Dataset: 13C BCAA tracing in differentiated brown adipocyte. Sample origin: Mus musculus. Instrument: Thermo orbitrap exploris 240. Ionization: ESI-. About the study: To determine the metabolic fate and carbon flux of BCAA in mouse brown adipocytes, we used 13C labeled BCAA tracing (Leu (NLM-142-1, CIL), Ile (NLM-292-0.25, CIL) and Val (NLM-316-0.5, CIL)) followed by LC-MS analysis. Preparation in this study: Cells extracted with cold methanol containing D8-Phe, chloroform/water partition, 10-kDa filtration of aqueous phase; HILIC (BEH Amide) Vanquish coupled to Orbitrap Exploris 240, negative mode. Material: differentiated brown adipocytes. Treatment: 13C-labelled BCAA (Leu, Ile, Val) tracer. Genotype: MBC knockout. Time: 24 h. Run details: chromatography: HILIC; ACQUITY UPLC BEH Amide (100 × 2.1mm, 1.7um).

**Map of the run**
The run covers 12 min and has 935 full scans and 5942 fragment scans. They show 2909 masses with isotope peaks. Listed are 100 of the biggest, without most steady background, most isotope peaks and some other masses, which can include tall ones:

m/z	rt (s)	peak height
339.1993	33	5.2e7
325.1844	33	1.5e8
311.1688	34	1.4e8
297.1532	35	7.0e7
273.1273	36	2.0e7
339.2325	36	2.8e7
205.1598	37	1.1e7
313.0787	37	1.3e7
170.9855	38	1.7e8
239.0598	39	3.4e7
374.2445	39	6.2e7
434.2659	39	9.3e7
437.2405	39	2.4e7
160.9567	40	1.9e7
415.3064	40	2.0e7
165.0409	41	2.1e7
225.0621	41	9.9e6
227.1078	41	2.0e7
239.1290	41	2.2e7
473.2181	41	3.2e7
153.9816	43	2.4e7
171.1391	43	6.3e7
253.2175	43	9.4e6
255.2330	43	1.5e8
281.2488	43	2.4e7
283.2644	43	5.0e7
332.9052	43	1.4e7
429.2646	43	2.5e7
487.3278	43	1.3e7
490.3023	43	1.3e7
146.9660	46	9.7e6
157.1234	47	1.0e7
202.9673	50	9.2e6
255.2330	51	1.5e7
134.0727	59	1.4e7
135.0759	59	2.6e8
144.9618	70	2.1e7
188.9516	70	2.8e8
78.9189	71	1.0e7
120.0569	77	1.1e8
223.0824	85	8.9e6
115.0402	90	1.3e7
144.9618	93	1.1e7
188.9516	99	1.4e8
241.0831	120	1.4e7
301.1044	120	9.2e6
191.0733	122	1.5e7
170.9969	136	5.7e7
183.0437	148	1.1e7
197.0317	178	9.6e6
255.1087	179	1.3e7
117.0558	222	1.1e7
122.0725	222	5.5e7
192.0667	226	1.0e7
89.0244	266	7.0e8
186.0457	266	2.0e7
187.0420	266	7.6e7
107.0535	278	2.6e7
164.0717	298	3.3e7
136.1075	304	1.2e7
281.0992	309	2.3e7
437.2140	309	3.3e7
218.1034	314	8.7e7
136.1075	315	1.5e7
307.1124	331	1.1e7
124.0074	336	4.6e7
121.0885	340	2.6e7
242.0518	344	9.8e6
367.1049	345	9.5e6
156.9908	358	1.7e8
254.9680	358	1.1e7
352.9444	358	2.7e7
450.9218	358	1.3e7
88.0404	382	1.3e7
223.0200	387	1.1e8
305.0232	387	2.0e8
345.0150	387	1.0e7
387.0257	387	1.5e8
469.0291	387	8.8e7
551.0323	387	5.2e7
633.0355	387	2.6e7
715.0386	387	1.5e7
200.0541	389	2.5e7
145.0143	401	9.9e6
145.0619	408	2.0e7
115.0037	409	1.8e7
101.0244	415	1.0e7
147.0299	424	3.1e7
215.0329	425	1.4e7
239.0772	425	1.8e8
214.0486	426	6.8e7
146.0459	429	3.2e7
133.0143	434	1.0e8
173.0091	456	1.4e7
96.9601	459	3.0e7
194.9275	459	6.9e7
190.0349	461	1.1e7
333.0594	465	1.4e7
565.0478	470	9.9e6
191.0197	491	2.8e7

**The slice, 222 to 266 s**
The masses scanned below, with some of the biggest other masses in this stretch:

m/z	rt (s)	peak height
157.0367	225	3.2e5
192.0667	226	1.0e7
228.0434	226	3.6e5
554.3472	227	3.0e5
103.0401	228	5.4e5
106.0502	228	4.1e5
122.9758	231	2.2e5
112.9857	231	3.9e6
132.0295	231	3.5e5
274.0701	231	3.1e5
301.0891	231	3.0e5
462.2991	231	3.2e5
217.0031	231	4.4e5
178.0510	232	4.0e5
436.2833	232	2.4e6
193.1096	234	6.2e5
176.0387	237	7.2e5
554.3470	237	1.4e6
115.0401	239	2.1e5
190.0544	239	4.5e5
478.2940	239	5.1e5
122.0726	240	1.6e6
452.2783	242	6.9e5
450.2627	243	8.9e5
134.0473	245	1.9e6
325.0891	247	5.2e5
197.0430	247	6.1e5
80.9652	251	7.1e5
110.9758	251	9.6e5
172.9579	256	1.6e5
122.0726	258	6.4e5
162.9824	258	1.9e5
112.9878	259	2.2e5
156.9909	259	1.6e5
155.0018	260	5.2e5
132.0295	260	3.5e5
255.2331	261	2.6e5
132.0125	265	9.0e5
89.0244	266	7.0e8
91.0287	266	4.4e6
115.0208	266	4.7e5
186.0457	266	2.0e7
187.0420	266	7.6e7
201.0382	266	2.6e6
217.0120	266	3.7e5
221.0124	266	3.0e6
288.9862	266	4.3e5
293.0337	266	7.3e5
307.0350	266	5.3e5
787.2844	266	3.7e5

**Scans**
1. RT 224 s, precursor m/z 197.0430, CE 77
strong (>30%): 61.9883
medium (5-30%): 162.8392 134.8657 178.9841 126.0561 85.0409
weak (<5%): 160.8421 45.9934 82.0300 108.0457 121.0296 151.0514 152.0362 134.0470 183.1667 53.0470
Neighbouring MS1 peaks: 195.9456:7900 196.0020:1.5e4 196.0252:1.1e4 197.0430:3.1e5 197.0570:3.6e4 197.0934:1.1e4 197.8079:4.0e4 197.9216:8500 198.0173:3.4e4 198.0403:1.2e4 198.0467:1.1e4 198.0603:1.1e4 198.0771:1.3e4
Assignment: Tentative composition C7H10NaO5-. Another ion of the same compound would help confirm this. Much of the strong signal is not assigned to this ion.

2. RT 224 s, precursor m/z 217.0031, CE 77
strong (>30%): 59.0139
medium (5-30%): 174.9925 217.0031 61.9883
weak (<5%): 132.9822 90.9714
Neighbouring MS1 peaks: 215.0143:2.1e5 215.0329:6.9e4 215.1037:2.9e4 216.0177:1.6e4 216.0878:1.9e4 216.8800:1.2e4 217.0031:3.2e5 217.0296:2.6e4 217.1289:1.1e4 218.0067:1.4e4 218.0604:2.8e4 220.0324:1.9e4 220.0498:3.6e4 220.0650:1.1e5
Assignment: Neutral losses: C2H2O to 174.9925. Low-mass fragments fit 59.0139 C2H3O2-. Tentative formulas, best first: C4H11O6P2-, score 0.16.

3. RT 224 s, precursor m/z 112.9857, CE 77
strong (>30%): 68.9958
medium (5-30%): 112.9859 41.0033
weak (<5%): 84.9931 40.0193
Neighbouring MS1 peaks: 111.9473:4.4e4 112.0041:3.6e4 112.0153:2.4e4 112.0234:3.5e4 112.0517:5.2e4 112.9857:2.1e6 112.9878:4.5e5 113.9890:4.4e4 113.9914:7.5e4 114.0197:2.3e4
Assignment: Likely Trifluoroacetic acid, O=C(O)C(F)(F)F (C2HF3O2, [M-H]-). Likely class: Carboxylic acids and derivatives.
Candidates for C2HF3O2 [M-H]-, with the chance of each: Trifluoroacetic acid, O=C(O)C(F)(F)F 0.82; not listed 0.18
Annotated peaks: 112.9859 precursor; 68.9958 CF3- (CO2 lost)

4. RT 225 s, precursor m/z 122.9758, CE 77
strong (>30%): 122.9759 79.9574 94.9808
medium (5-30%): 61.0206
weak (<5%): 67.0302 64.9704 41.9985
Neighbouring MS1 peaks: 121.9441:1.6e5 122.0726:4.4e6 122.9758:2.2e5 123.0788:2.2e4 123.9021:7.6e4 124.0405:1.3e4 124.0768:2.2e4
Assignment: Likely formula C2H4O4S ([M-H]-, ion C2H3O4S-). Likely class: Organic sulfonic acids and derivatives.
Candidates for C2H4O4S [M-H]-, with the chance of each: Sulfoacetaldehyde, O=CCS(=O)(=O)O 0.48; oxirane-2-sulfonic acid, O=S(=O)(O)C1CO1 0.04; not listed 0.48
Annotated peaks: 122.9759 precursor; 94.9808 CH3O3S- (CO lost)

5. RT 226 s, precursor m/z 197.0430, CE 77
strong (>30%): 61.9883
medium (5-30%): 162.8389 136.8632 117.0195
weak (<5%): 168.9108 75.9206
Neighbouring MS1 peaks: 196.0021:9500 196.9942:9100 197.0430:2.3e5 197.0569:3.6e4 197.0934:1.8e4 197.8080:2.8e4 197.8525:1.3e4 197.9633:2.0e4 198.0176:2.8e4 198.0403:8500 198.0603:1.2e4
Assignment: Tentative composition C7H10NaO5-. Another ion of the same compound would help confirm this. Much of the strong signal is not assigned to this ion.

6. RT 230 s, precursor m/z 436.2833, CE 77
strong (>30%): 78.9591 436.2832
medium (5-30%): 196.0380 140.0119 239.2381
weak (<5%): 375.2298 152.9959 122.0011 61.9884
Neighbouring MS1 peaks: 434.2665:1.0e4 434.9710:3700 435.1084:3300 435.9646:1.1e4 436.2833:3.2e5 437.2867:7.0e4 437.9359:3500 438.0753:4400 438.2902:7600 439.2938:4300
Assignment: Tentatively the lipid LPE O-16:1 (C21H44NO6P, [M-H]-).
Annotated peaks: 436.2832 precursor; 239.2381 C16H31O-; 196.0380 C5H11NO5P-; 140.0119 C2H7NO4P-; 78.9591 O3P-

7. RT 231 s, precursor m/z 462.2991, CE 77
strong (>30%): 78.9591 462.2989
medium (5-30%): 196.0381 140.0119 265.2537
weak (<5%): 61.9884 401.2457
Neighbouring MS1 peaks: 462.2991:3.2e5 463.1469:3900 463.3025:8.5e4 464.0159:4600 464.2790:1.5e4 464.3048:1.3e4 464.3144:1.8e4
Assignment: Likely formula C23H46NO6P ([M-H]-, ion C23H45NO6P-). Likely class: Glycerophospholipids.
Annotated peaks: 462.2989 precursor; 265.2537 C18H33O-; 196.0381 C5H11NO5P-; 140.0119 C2H7NO4P-; 78.9591 O3P-

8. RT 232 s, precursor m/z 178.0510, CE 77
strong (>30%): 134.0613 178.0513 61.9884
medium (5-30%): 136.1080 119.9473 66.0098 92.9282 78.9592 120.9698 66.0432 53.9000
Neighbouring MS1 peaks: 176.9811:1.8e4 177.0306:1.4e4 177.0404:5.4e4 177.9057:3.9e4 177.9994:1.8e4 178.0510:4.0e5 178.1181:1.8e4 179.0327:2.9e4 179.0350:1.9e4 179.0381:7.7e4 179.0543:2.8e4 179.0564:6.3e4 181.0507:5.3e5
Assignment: Ion formula C9H8NO3-; adduct and structure open. Likely class: Benzene and substituted derivatives.
Annotated peaks: 178.0513 precursor; 134.0613 C8H8NO- (CO2 lost)

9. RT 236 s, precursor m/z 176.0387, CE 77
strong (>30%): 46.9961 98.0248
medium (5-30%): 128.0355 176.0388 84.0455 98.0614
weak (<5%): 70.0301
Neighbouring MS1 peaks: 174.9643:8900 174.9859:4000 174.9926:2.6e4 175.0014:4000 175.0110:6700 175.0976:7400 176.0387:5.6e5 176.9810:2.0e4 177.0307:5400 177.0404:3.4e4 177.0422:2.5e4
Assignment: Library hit: N-formyl-l-methionine; C6H11NO3S; [M-H]-; CSCCC(N=CO)C(=O)O. Belongs to Carboxylic acids and derivatives.
Annotated peaks: 176.0388 precursor; 128.0355 C5H6NO3- (CH4S lost); 98.0248 C4H4NO2- (C2H6OS lost); 84.0455 C4H6NO- (C2H4O2S lost); 70.0301 C3H4NO-; 46.9961 CH3S-

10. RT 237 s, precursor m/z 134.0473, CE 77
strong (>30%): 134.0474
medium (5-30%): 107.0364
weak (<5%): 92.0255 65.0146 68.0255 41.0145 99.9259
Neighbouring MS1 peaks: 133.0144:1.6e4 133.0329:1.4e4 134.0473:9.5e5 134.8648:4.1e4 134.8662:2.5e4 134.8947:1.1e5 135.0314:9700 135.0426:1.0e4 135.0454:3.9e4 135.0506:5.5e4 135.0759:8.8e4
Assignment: Neutral formula C5H5N5 ([M-H]-); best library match Adenine, SMILES c12ncnc(N)c1[nH]cn2. Compound class: Organoheterocyclic compounds > Imidazopyrimidines.
Annotated peaks: 134.0474 precursor; 107.0364 C4H3N4- (HCN lost); 92.0255 C4H2N3- (CH2N2 lost); 65.0146 C3HN2- (C2H3N3 lost)

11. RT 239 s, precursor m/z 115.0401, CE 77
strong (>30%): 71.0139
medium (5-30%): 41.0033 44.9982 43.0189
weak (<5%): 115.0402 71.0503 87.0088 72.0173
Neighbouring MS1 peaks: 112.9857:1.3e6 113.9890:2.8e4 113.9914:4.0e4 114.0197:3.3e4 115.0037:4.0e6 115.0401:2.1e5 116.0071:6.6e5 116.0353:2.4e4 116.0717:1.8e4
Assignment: Ion formula C5H7O3-; adduct and structure open.
Annotated peaks: 115.0402 precursor; 71.0139 C3H3O2- (C2H4O lost); 44.9982 CHO2- (C4H6O lost); 43.0189 C2H3O- (C3H4O2 lost); 41.0033 C2HO- (C3H6O2 lost)

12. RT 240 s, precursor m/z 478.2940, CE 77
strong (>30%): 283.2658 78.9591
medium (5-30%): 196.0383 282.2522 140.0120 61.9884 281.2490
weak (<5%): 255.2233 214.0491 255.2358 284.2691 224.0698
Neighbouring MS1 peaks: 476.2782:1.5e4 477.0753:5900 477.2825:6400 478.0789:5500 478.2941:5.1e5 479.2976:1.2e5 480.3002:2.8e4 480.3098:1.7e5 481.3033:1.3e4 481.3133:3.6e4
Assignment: Likely formula C23H46NO7P ([M-H]-, ion C23H45NO7P-).

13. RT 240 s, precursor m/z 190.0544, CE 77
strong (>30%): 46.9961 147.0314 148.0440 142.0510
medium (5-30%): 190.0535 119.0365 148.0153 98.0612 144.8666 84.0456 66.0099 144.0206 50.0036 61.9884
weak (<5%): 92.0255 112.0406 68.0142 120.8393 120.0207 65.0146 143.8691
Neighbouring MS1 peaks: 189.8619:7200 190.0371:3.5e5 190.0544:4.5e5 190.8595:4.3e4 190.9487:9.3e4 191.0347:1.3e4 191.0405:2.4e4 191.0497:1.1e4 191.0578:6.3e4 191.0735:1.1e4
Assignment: Ion formula C7H12NO3S-; adduct and structure open. Likely class: Carboxylic acids and derivatives.
Annotated peaks: 190.0535 precursor; 148.0440 C5H10NO2S- (C2H2O lost); 142.0510 C6H8NO3- (CH4S lost); 98.0612 C5H8NO- (C2H4O2S lost); 84.0456 C4H6NO-; 50.0036 C3N-; 46.9961 CH3S-

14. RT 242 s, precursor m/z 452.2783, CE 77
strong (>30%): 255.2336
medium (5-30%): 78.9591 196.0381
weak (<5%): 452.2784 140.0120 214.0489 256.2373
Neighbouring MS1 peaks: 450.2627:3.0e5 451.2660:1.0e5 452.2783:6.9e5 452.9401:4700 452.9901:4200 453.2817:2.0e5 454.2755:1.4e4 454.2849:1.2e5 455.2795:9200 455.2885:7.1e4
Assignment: lysophosphatidylethanolamine; LPE 16:0; C21H44NO7P; [M-H]-.
Annotated peaks: 452.2784 precursor; 255.2336 C16H31O2-; 196.0381 C5H11NO5P-; 140.0120 C2H7NO4P-; 78.9591 O3P-

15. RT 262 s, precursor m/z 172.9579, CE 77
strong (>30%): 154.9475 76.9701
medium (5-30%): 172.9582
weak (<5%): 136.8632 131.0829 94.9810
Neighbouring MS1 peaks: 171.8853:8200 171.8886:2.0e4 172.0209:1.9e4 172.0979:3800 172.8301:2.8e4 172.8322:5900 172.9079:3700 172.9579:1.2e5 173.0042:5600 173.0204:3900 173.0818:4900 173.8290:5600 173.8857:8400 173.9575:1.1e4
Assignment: Reads as inorganic or metal-containing ion.

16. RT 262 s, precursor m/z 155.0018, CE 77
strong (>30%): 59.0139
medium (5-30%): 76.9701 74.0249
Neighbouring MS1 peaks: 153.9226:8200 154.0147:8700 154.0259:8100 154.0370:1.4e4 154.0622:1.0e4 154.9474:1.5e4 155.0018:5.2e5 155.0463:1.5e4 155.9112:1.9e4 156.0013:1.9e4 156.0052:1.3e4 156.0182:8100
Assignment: Tentative composition C3H7O5S-. This scan alone may not settle the call.
Annotated peaks: 76.9701 CHO2S- (C2H6O3 lost); 59.0139 C2H3O2- (CH4O3S lost)

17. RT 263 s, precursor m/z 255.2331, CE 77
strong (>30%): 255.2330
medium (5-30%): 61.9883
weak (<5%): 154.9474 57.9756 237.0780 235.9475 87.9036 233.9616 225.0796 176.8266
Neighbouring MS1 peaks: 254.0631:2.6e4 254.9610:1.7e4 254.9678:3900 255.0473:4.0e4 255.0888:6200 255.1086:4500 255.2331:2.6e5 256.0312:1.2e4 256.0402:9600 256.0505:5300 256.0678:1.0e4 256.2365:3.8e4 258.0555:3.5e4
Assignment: Tentative composition C16H31O2-.

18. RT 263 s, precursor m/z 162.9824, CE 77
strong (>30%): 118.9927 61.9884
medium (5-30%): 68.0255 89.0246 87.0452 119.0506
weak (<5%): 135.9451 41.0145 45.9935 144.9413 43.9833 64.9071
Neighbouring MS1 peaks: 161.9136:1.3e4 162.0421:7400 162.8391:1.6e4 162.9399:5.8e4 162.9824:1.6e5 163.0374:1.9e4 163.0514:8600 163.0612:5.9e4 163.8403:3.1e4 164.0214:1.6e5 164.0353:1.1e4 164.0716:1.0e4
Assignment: Tentative composition C3F5O2-. This scan alone may not settle the call. The spectrum may be mixed.
Annotated peaks: 118.9927 C2F5- (CO2 lost)

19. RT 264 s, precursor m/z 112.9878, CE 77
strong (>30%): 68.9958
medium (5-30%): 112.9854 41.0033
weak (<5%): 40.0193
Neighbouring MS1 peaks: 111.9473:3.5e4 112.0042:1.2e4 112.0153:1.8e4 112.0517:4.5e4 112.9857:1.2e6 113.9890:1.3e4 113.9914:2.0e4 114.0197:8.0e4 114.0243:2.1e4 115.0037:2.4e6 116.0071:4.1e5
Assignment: Likely formula C4H2O4 ([M-H]-, ion C4HO4-).

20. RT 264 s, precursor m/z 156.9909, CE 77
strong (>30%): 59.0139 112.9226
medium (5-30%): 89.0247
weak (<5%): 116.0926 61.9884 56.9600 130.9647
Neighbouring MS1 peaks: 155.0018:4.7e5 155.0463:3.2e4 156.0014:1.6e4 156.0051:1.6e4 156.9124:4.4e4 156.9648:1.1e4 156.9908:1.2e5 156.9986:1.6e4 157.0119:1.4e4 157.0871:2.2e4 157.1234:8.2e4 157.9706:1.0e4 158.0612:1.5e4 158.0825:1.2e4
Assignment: Neutral losses: H3PO4 to 59.0139. Low-mass fragments fit 89.0247 C3H5O3-, 59.0139 C2H3O2-. The spectrum may be mixed.

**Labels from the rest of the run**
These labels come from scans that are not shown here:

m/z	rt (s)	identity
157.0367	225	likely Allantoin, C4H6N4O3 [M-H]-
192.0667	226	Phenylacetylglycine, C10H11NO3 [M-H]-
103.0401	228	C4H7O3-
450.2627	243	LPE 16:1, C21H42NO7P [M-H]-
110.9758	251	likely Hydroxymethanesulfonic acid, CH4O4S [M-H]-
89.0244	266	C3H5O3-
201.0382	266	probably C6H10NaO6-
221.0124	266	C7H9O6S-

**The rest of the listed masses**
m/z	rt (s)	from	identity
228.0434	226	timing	probably [M+Cl]- of the molecule that gives 192.0667 (Phenylacetylglycine)
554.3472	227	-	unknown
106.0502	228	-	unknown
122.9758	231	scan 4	probably C2H4O4S [M-H]-
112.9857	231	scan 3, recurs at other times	likely Trifluoroacetic acid, C2HF3O2 [M-H]-, usually a lab contaminant (perhaps background, or a peak's tail)
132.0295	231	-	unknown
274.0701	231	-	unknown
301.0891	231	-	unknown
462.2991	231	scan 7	probably C23H46NO6P [M-H]-
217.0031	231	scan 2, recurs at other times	unknown (perhaps background, or a peak's tail)
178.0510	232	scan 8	C9H8NO3-
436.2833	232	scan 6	tentatively LPE O-16:1, C21H44NO6P [M-H]-
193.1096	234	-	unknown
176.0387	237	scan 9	putatively N-formyl-l-methionine, C6H11NO3S [M-H]-
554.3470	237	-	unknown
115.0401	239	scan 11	C5H7O3-
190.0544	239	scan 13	C7H12NO3S-
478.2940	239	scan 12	probably C23H46NO7P [M-H]-
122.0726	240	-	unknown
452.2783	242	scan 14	LPE 16:0, C21H44NO7P [M-H]-
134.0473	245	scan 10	putatively Adenine, C5H5N5 [M-H]-
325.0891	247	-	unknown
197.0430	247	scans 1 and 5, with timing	tentatively C7H10NaO5- (the spectrum may be mixed), though it may just be [M+NO3]- of the molecule that gives 134.0473 (putatively Adenine)
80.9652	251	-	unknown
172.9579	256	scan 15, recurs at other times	probably an inorganic or metal-containing ion (perhaps background, or a peak's tail)
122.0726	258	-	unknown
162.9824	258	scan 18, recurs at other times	tentatively C3F5O2- (the spectrum may be mixed) (perhaps background, or a peak's tail)
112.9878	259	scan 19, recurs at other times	probably C4H2O4 [M-H]- (perhaps background, or a peak's tail)
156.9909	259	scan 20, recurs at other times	unknown (perhaps background, or a peak's tail)
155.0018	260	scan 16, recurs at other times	tentatively C3H7O5S- (perhaps background, or a peak's tail)
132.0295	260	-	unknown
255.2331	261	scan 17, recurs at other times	tentatively C16H31O2- (perhaps background, or a peak's tail)
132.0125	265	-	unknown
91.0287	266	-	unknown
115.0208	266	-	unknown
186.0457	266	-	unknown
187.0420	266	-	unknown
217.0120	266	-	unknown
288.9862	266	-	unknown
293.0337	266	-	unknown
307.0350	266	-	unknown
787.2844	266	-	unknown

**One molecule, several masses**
- At 226 s, 2 masses probably come from one molecule, Phenylacetylglycine (C10H11NO3): 192.0667 [M-H]- and 228.0434 [M+Cl]-.